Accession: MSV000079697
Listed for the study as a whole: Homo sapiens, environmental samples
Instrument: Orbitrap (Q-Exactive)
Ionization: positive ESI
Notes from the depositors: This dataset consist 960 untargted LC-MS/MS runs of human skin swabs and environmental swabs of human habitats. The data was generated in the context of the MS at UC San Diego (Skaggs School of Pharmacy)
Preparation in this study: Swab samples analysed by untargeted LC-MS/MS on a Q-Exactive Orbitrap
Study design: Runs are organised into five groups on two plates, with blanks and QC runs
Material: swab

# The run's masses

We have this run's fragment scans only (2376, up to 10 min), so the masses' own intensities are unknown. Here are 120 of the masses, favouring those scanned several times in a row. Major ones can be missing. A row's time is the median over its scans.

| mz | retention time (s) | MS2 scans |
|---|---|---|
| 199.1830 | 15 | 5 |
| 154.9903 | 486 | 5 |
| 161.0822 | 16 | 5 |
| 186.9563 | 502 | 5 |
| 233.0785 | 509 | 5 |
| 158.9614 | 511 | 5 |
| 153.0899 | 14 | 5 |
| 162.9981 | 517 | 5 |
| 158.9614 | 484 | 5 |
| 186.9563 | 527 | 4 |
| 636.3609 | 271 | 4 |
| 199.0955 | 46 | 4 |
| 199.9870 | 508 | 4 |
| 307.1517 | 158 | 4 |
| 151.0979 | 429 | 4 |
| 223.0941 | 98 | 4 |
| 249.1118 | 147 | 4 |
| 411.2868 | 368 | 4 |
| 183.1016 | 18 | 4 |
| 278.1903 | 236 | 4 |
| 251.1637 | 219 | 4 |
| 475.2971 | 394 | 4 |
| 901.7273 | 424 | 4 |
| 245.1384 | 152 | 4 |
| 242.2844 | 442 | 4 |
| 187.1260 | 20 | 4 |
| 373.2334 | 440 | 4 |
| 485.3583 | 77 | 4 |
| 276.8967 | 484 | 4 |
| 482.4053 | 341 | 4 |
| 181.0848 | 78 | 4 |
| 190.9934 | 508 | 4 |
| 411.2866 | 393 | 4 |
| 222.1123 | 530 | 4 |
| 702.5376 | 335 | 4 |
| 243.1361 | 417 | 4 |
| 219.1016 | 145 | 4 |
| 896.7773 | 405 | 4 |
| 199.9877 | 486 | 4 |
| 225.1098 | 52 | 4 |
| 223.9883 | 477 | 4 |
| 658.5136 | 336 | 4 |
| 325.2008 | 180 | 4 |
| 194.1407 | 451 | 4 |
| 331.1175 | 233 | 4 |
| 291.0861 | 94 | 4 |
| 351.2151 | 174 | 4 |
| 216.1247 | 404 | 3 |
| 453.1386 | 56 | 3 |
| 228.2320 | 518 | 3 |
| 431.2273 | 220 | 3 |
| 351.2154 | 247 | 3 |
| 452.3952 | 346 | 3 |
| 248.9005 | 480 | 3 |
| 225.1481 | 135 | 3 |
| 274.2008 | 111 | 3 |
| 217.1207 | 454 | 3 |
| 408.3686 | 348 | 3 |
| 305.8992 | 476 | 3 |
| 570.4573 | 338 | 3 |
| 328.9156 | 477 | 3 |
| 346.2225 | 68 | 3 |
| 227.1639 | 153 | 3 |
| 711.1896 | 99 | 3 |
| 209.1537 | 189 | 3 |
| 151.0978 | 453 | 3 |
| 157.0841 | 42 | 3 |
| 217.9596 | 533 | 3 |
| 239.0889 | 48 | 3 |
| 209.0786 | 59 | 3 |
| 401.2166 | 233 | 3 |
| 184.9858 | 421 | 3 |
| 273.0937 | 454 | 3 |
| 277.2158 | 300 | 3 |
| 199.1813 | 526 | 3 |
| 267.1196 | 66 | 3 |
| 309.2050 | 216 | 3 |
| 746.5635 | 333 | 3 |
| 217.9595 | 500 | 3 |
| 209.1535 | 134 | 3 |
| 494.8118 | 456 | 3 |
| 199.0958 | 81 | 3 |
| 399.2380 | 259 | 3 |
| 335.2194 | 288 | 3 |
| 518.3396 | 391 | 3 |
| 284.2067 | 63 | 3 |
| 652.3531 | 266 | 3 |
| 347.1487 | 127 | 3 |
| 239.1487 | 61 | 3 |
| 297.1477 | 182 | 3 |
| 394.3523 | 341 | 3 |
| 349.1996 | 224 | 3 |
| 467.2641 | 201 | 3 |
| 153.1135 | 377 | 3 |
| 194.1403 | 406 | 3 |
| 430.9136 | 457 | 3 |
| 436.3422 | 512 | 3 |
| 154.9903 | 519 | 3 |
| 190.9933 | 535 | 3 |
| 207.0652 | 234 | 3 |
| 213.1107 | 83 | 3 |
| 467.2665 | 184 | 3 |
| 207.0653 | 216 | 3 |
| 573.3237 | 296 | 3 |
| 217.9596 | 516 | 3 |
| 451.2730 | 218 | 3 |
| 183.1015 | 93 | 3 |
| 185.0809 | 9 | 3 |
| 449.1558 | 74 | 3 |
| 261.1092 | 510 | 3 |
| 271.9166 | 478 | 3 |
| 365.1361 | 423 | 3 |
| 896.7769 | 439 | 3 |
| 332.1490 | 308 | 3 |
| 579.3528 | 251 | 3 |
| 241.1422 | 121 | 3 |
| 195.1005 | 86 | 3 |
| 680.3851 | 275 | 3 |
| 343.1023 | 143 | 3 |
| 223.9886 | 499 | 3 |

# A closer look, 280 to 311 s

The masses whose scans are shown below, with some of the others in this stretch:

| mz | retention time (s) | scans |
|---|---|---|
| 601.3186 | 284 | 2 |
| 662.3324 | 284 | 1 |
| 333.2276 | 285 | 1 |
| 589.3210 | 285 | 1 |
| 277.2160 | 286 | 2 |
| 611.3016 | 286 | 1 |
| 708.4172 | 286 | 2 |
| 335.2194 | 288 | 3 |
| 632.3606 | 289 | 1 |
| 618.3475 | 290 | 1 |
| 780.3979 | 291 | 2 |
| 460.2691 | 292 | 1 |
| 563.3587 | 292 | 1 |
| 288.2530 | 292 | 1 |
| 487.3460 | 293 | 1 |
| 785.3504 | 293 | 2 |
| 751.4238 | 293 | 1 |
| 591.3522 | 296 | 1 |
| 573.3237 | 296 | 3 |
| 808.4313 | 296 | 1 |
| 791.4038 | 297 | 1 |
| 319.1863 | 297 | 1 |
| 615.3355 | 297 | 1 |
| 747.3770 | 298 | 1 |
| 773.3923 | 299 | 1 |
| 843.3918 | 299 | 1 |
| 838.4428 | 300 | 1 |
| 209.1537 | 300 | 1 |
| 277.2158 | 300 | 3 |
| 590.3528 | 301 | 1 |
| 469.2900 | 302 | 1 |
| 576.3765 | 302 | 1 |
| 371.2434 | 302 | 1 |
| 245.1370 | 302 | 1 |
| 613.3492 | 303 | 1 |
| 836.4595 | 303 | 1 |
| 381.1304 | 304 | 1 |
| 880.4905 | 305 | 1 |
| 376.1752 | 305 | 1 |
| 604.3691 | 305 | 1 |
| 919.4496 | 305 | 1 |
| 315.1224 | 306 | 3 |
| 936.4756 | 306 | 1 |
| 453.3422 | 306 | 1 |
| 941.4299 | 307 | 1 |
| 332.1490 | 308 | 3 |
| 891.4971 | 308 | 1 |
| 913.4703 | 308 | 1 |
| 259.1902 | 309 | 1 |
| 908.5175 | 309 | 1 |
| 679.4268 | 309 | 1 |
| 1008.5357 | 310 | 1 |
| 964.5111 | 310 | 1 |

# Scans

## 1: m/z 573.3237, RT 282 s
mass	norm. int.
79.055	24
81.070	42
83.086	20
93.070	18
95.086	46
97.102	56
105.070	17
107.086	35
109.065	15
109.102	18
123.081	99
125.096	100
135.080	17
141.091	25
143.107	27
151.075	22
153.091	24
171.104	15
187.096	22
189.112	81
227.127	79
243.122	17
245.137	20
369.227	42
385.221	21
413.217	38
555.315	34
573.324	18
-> Best ion formula, uncertain: C25H45N6O9+. This spectrum alone may not be enough to confirm it.
Annotated peaks: m/z 573.324 C25H45N6O9+ (precursor); m/z 555.315 C25H43N6O8+; m/z 369.227 C20H33O6+; m/z 243.122 C12H19O5+; m/z 227.127 C12H19O4+; m/z 189.112 C9H17O4+; m/z 187.096 C9H15O4+; m/z 171.104 C12H13N+•; m/z 153.091 C9H13O2+; m/z 151.075 C9H11O2+; m/z 143.107 C8H15O2+; m/z 141.091 C8H13O2+; m/z 109.102 C8H13+; m/z 109.065 C7H9O+; m/z 107.086 C8H11+; m/z 105.070 C8H9+; m/z 97.102 C7H13+; m/z 95.086 C7H11+; m/z 93.070 C7H9+; m/z 83.086 C6H11+; m/z 81.070 C6H9+; m/z 79.055 C6H7+

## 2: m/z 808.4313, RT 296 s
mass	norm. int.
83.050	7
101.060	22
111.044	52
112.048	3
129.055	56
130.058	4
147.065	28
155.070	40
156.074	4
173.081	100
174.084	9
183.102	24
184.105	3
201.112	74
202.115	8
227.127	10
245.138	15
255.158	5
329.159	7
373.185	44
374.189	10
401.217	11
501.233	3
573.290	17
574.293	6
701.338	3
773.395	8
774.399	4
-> Likely formula C38H62O17 ([M+NH4]+, ion C38H66NO17+).
Annotated peaks: m/z 773.395 C38H61O16+; m/z 573.290 C28H45O12+; m/z 401.217 C20H33O8+; m/z 373.185 C18H29O8+; m/z 329.159 C16H25O7+; m/z 255.158 C14H23O4+; m/z 245.138 C12H21O5+; m/z 227.127 C12H19O4+; m/z 201.112 C10H17O4+; m/z 183.102 C10H15O3+; m/z 173.081 C8H13O4+; m/z 155.070 C8H11O3+; m/z 147.065 C6H11O4+; m/z 129.055 C6H9O3+; m/z 111.044 C6H7O2+; m/z 101.060 C5H9O2+; m/z 83.050 C5H7O+

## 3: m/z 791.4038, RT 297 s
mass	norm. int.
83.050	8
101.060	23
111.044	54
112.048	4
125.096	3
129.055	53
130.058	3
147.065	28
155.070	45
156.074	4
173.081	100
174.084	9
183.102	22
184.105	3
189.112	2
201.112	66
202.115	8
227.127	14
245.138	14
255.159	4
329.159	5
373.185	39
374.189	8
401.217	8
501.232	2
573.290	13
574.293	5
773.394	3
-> Comes out with scan 2, and together they fit one molecule, C38H62O17, as [M+NH4]+ there and [M+H]+ here. That would make the ion C38H63O17+.
Annotated peaks: m/z 573.290 C28H45O12+; m/z 401.217 C20H33O8+; m/z 373.185 C18H29O8+; m/z 329.159 C16H25O7+; m/z 255.159 C14H23O4+; m/z 245.138 C12H21O5+; m/z 227.127 C12H19O4+; m/z 201.112 C10H17O4+; m/z 183.102 C10H15O3+; m/z 173.081 C8H13O4+; m/z 155.070 C8H11O3+; m/z 147.065 C6H11O4+; m/z 129.055 C6H9O3+; m/z 111.044 C6H7O2+; m/z 101.060 C5H9O2+; m/z 83.050 C5H7O+

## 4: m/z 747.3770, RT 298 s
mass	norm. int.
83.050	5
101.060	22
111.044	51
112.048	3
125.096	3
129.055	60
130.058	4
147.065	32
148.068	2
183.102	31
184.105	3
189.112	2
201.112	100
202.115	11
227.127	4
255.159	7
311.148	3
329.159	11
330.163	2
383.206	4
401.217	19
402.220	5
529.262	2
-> Best ion formula, uncertain: C36H59O16+. Another ion of the same compound would help confirm this.
Annotated peaks: m/z 401.217 C20H33O8+; m/z 329.159 C16H25O7+; m/z 255.159 C14H23O4+; m/z 227.127 C12H19O4+; m/z 201.112 C10H17O4+; m/z 183.102 C10H15O3+; m/z 147.065 C6H11O4+; m/z 129.055 C6H9O3+; m/z 111.044 C6H7O2+; m/z 101.060 C5H9O2+; m/z 83.050 C5H7O+

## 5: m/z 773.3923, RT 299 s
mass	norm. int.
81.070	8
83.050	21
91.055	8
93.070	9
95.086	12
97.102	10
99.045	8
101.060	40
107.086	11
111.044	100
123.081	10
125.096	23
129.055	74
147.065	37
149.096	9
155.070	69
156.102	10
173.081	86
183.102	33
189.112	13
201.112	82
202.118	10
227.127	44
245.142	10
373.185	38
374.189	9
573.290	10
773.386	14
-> Comes out with scan 2, and the two masses fit one molecule, C38H62O17, as [M+NH4]+ there and [M+H-H2O]+ here. From this scan alone: Small ions: 111.044 C6H7O2+, 107.086 C8H11+, 101.060 C5H9O2+, 99.045 C5H7O2+, 97.102 C7H13+, 95.086 C7H11+, 93.070 C7H9+, 91.055 C7H7+, 83.050 C5H7O+, 81.070 C6H9+.

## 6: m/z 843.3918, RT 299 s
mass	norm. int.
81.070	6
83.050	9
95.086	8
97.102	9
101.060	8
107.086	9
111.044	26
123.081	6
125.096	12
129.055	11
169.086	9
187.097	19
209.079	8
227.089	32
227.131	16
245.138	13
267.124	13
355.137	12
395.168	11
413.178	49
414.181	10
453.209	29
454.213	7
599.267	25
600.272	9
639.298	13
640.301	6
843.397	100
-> Best ion formula, uncertain: C39H64NaO18+.
Annotated peaks: m/z 843.397 C39H64NaO18+ (precursor); m/z 639.298 C30H48NaO13+; m/z 453.209 C21H34NaO9+; m/z 413.178 C18H30NaO9+; m/z 395.168 C18H28NaO8+; m/z 355.137 C15H24NaO8+; m/z 267.124 C14H19O5+; m/z 245.138 C12H21O5+; m/z 227.089 C9H16NaO5+; m/z 209.079 C9H14NaO4+; m/z 187.097 C9H15O4+; m/z 169.086 C9H13O3+; m/z 129.055 C6H9O3+; m/z 111.044 C6H7O2+; m/z 107.086 C8H11+; m/z 101.060 C5H9O2+; m/z 97.102 C7H13+; m/z 95.086 C7H11+; m/z 83.050 C5H7O+; m/z 81.070 C6H9+

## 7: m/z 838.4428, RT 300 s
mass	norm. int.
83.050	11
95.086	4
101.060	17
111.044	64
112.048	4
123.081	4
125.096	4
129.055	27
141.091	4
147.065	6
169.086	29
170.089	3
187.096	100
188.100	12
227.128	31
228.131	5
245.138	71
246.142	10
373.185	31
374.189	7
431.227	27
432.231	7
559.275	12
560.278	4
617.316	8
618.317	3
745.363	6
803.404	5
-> Likely formula C39H64O18 ([M+NH4]+, ion C39H68NO18+).
Annotated peaks: m/z 803.404 C39H63O17+; m/z 745.363 C36H57O16+; m/z 617.316 C30H49O13+; m/z 559.275 C27H43O12+; m/z 431.227 C21H35O9+; m/z 373.185 C18H29O8+; m/z 245.138 C12H21O5+; m/z 227.128 C12H19O4+; m/z 187.096 C9H15O4+; m/z 169.086 C9H13O3+; m/z 147.065 C6H11O4+; m/z 129.055 C6H9O3+; m/z 111.044 C6H7O2+; m/z 101.060 C5H9O2+; m/z 83.050 C5H7O+

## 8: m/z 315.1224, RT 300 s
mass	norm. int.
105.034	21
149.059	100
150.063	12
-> [M+H]+ of C18H18O5; probably Diethylene glycol dibenzoate, O=C(OCCOCCOC(=O)c1ccccc1)c1ccccc1 or a near isomer.
Annotated peaks: m/z 149.059 C9H9O2+; m/z 105.034 C7H5O+
Chance of each structure for C18H18O5 [M+H]+: Diethylene glycol dibenzoate, O=C(OCCOCCOC(=O)c1ccccc1)c1ccccc1, p=0.42; not listed, p=0.58

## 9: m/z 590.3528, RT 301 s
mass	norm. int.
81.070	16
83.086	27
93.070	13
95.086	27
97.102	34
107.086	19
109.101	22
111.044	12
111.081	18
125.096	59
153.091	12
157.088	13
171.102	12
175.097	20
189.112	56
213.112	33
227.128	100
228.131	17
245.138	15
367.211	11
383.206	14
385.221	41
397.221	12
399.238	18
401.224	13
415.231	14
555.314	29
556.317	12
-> Likely formula C29H48O11 ([M+NH4]+, ion C29H52NO11+). A better scan would help confirm this.
Annotated peaks: m/z 555.314 C29H47O10+; m/z 415.231 C21H35O8+; m/z 399.238 C21H35O7+; m/z 397.221 C21H33O7+; m/z 385.221 C20H33O7+; m/z 383.206 C20H31O7+; m/z 367.211 C20H31O6+; m/z 245.138 C12H21O5+; m/z 227.128 C12H19O4+; m/z 213.112 C11H17O4+; m/z 189.112 C9H17O4+; m/z 175.097 C8H15O4+; m/z 171.102 C9H15O3+; m/z 157.088 C11H11N+•; m/z 153.091 C9H13O2+; m/z 111.081 C7H11O+; m/z 111.044 C6H7O2+; m/z 109.101 C8H13+; m/z 107.086 C8H11+; m/z 97.102 C7H13+; m/z 95.086 C7H11+; m/z 93.070 C7H9+; m/z 83.086 C6H11+; m/z 81.070 C6H9+

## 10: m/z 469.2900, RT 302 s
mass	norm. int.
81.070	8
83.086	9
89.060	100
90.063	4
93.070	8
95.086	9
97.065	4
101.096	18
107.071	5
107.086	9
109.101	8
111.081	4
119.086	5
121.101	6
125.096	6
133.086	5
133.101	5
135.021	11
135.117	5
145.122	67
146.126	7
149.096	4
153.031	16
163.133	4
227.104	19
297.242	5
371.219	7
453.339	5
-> Formula candidates: C22H46O8P+ 0.16. Small ions: 133.101 C10H13+, 121.101 C9H13+, 109.101 C8H13+, 107.086 C8H11+, 101.096 C6H13O+, 95.086 C7H11+, 93.070 C7H9+, 89.060 C4H9O2+, 83.086 C6H11+, 81.070 C6H9+. Commonly read as 89.060 (polyethylene glycol unit), though other structures fit.

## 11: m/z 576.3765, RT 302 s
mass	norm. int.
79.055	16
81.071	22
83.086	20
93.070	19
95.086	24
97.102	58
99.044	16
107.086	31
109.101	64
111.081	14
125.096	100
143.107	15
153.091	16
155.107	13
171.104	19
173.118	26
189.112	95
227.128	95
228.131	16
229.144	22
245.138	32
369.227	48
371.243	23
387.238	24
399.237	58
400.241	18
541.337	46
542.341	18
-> Best ion formula, uncertain: C29H54NO10+.
Annotated peaks: m/z 541.337 C29H49O9+; m/z 399.237 C21H35O7+; m/z 387.238 C20H35O7+; m/z 371.243 C20H35O6+; m/z 369.227 C20H33O6+; m/z 245.138 C12H21O5+; m/z 229.144 C12H21O4+; m/z 227.128 C12H19O4+; m/z 189.112 C9H17O4+; m/z 173.118 C9H17O3+; m/z 171.104 C12H13N+•; m/z 155.107 C9H15O2+; m/z 153.091 C9H13O2+; m/z 143.107 C8H15O2+; m/z 111.081 C7H11O+; m/z 109.101 C8H13+; m/z 107.086 C8H11+; m/z 99.044 C5H7O2+; m/z 97.102 C7H13+; m/z 95.086 C7H11+; m/z 93.070 C7H9+; m/z 83.086 C6H11+; m/z 81.071 C6H9+; m/z 79.055 C6H7+

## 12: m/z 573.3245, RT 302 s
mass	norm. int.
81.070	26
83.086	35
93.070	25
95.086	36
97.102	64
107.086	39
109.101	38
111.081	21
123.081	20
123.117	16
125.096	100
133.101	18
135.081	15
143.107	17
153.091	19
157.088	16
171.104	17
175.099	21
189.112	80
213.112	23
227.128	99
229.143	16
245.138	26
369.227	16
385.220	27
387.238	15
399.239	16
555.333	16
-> Small ions: 133.101 C10H13+, 123.117 C9H15+, 111.081 C7H11O+, 109.101 C8H13+, 107.086 C8H11+, 97.102 C7H13+, 95.086 C7H11+, 93.070 C7H9+, 83.086 C6H11+, 81.070 C6H9+.

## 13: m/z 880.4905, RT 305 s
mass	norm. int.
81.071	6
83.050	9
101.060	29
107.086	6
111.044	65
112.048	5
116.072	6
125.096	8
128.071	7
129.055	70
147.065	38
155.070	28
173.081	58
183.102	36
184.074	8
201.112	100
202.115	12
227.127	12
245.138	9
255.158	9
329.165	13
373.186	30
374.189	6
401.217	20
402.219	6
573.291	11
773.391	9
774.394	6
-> Best ion formula, uncertain: C42H74NO18+.
Annotated peaks: m/z 573.291 C28H45O12+; m/z 401.217 C20H33O8+; m/z 373.186 C18H29O8+; m/z 255.158 C14H23O4+; m/z 245.138 C12H21O5+; m/z 227.127 C12H19O4+; m/z 201.112 C10H17O4+; m/z 183.102 C10H15O3+; m/z 173.081 C8H13O4+; m/z 155.070 C8H11O3+; m/z 147.065 C6H11O4+; m/z 129.055 C6H9O3+; m/z 111.044 C6H7O2+; m/z 107.086 C8H11+; m/z 101.060 C5H9O2+; m/z 83.050 C5H7O+; m/z 81.071 C6H9+

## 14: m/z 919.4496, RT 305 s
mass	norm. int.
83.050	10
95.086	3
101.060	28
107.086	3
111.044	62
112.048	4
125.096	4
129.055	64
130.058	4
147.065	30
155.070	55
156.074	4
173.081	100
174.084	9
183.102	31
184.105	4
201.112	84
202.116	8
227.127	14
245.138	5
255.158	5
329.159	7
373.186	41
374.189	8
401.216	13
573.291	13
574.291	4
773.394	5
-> Small ions: 111.044 C6H7O2+, 101.060 C5H9O2+, 83.050 C5H7O+.

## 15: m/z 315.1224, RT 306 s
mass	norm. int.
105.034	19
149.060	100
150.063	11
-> [M+H]+ of C18H18O5; probably Diethylene glycol dibenzoate, O=C(OCCOCCOC(=O)c1ccccc1)c1ccccc1 or a near isomer.
Annotated peaks: m/z 149.060 C9H9O2+; m/z 105.034 C7H5O+
Chance of each structure for C18H18O5 [M+H]+: Diethylene glycol dibenzoate, O=C(OCCOCCOC(=O)c1ccccc1)c1ccccc1, p=0.42; not listed, p=0.58

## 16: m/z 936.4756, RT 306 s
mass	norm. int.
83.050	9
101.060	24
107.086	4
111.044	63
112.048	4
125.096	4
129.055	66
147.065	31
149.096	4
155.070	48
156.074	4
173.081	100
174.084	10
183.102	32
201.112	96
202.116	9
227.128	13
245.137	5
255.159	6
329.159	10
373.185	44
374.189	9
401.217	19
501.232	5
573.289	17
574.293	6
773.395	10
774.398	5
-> Small ions: 111.044 C6H7O2+, 101.060 C5H9O2+, 83.050 C5H7O+.

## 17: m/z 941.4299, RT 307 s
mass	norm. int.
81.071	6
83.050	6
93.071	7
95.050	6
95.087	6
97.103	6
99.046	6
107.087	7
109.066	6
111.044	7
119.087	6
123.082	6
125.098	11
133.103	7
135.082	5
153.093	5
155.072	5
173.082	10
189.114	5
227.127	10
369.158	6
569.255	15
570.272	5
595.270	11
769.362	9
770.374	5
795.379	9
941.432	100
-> Small ions: 111.044 C6H7O2+.

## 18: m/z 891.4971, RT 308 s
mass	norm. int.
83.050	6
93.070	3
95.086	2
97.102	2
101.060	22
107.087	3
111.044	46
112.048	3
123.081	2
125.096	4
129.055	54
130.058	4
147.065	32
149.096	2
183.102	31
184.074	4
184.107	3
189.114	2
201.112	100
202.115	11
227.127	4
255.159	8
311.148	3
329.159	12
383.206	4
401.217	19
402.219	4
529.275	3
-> Best ion formula, uncertain: C44H75O18+. Another ion of the same compound would help confirm this.
Annotated peaks: m/z 401.217 C20H33O8+; m/z 383.206 C20H31O7+; m/z 329.159 C16H25O7+; m/z 255.159 C14H23O4+; m/z 201.112 C10H17O4+; m/z 183.102 C10H15O3+; m/z 147.065 C6H11O4+; m/z 129.055 C6H9O3+; m/z 111.044 C6H7O2+; m/z 101.060 C5H9O2+; m/z 83.050 C5H7O+

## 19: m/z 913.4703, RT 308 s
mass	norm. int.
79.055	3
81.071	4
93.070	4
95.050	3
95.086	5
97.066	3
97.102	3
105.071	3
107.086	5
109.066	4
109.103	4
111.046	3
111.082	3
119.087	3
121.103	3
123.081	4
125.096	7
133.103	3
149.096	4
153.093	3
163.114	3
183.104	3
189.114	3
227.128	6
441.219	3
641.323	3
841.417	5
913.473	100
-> Best ion formula, uncertain: C44H74NaO18+. Another ion of the same compound would help confirm this.

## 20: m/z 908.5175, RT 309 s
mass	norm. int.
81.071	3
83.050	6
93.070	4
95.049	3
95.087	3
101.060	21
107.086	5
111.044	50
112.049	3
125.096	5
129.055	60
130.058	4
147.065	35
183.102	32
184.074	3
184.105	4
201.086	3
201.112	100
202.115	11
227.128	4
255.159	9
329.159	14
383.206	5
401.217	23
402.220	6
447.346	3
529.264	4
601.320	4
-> Likely formula C44H74O18 ([M+NH4]+, ion C44H78NO18+).
Annotated peaks: m/z 601.320 C30H49O12+; m/z 529.264 C26H41O11+; m/z 401.217 C20H33O8+; m/z 383.206 C20H31O7+; m/z 329.159 C16H25O7+; m/z 255.159 C14H23O4+; m/z 227.128 C12H19O4+; m/z 201.112 C10H17O4+; m/z 183.102 C10H15O3+; m/z 147.065 C6H11O4+; m/z 129.055 C6H9O3+; m/z 111.044 C6H7O2+; m/z 107.086 C8H11+; m/z 101.060 C5H9O2+; m/z 83.050 C5H7O+

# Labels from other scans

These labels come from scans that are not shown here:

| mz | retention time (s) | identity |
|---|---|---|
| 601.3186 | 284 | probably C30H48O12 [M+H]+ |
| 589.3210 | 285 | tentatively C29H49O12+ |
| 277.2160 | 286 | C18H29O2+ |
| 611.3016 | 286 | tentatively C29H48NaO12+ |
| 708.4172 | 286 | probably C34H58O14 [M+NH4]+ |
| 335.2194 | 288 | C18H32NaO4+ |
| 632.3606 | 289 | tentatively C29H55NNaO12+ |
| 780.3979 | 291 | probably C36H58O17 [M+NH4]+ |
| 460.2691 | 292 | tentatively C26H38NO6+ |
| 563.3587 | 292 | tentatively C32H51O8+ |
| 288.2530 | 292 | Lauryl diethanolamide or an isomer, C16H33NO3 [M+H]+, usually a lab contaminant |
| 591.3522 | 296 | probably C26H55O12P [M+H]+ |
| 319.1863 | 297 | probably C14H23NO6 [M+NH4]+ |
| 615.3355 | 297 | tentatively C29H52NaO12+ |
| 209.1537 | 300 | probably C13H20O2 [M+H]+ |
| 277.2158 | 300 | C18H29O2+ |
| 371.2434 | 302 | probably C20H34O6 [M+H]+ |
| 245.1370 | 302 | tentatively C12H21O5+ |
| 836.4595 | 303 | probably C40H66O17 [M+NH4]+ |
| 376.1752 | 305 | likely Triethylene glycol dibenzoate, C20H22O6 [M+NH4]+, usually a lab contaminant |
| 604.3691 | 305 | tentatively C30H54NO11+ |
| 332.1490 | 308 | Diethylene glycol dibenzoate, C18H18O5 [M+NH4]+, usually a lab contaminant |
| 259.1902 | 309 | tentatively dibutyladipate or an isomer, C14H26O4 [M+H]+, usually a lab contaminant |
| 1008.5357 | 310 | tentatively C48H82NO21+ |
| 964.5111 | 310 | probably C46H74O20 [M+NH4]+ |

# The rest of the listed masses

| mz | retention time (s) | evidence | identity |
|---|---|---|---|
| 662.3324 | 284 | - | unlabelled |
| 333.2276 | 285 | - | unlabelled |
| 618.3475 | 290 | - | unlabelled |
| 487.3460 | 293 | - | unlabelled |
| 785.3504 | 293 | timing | probably [M+Na]+ of the molecule that gives 780.3979 (C36H58O17) |
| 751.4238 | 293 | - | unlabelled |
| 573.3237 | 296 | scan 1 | tentatively C25H45N6O9+ |
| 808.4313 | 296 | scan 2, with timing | probably [M+NH4]+ of the molecule that gives 791.4038 (C38H62O17) |
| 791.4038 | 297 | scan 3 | probably C38H62O17 [M+H]+ |
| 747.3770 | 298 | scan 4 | tentatively C36H59O16+ |
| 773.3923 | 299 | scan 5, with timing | probably [M+H-H2O]+ of the molecule that gives 791.4038 (C38H62O17) |
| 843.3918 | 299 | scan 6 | tentatively C39H64NaO18+ |
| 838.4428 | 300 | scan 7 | probably C39H64O18 [M+NH4]+ |
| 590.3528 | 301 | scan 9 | probably C29H48O11 [M+NH4]+ |
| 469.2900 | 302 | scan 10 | unlabelled |
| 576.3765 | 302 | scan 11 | tentatively C29H54NO10+ |
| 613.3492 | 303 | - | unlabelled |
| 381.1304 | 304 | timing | probably [M+Na]+ of the molecule that gives 376.1752 (likely Triethylene glycol dibenzoate), usually a lab contaminant |
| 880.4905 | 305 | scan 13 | tentatively C42H74NO18+ |
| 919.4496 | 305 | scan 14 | unlabelled |
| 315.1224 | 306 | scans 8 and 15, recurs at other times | likely Diethylene glycol dibenzoate or an isomer, C18H18O5 [M+H]+, usually a lab contaminant (perhaps background, or a peak's tail) |
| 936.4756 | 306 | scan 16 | unlabelled |
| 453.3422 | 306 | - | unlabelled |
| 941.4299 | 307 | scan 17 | unlabelled |
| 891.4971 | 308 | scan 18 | tentatively C44H75O18+ |
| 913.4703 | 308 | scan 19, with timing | probably [M+Na]+ of the molecule that gives 908.5175 (C44H74O18) |
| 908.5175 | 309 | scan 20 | probably C44H74O18 [M+NH4]+ |
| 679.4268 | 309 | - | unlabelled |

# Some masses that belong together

- At 291 s, 2 masses probably come from one molecule, C36H58O17: 780.3979 [M+NH4]+ and 785.3504 [M+Na]+.
- At 297 s, 3 masses probably come from one molecule, C38H62O17: 791.4038 [M+H]+, 808.4313 [M+NH4]+ and 773.3923 [M+H-H2O]+.
- At 305 s, 2 masses probably come from one molecule, likely Triethylene glycol dibenzoate (C20H22O6), usually a lab contaminant: 376.1752 [M+NH4]+ and 381.1304 [M+Na]+.
- At 309 s, 2 masses probably come from one molecule, C44H74O18: 908.5175 [M+NH4]+ and 913.4703 [M+Na]+.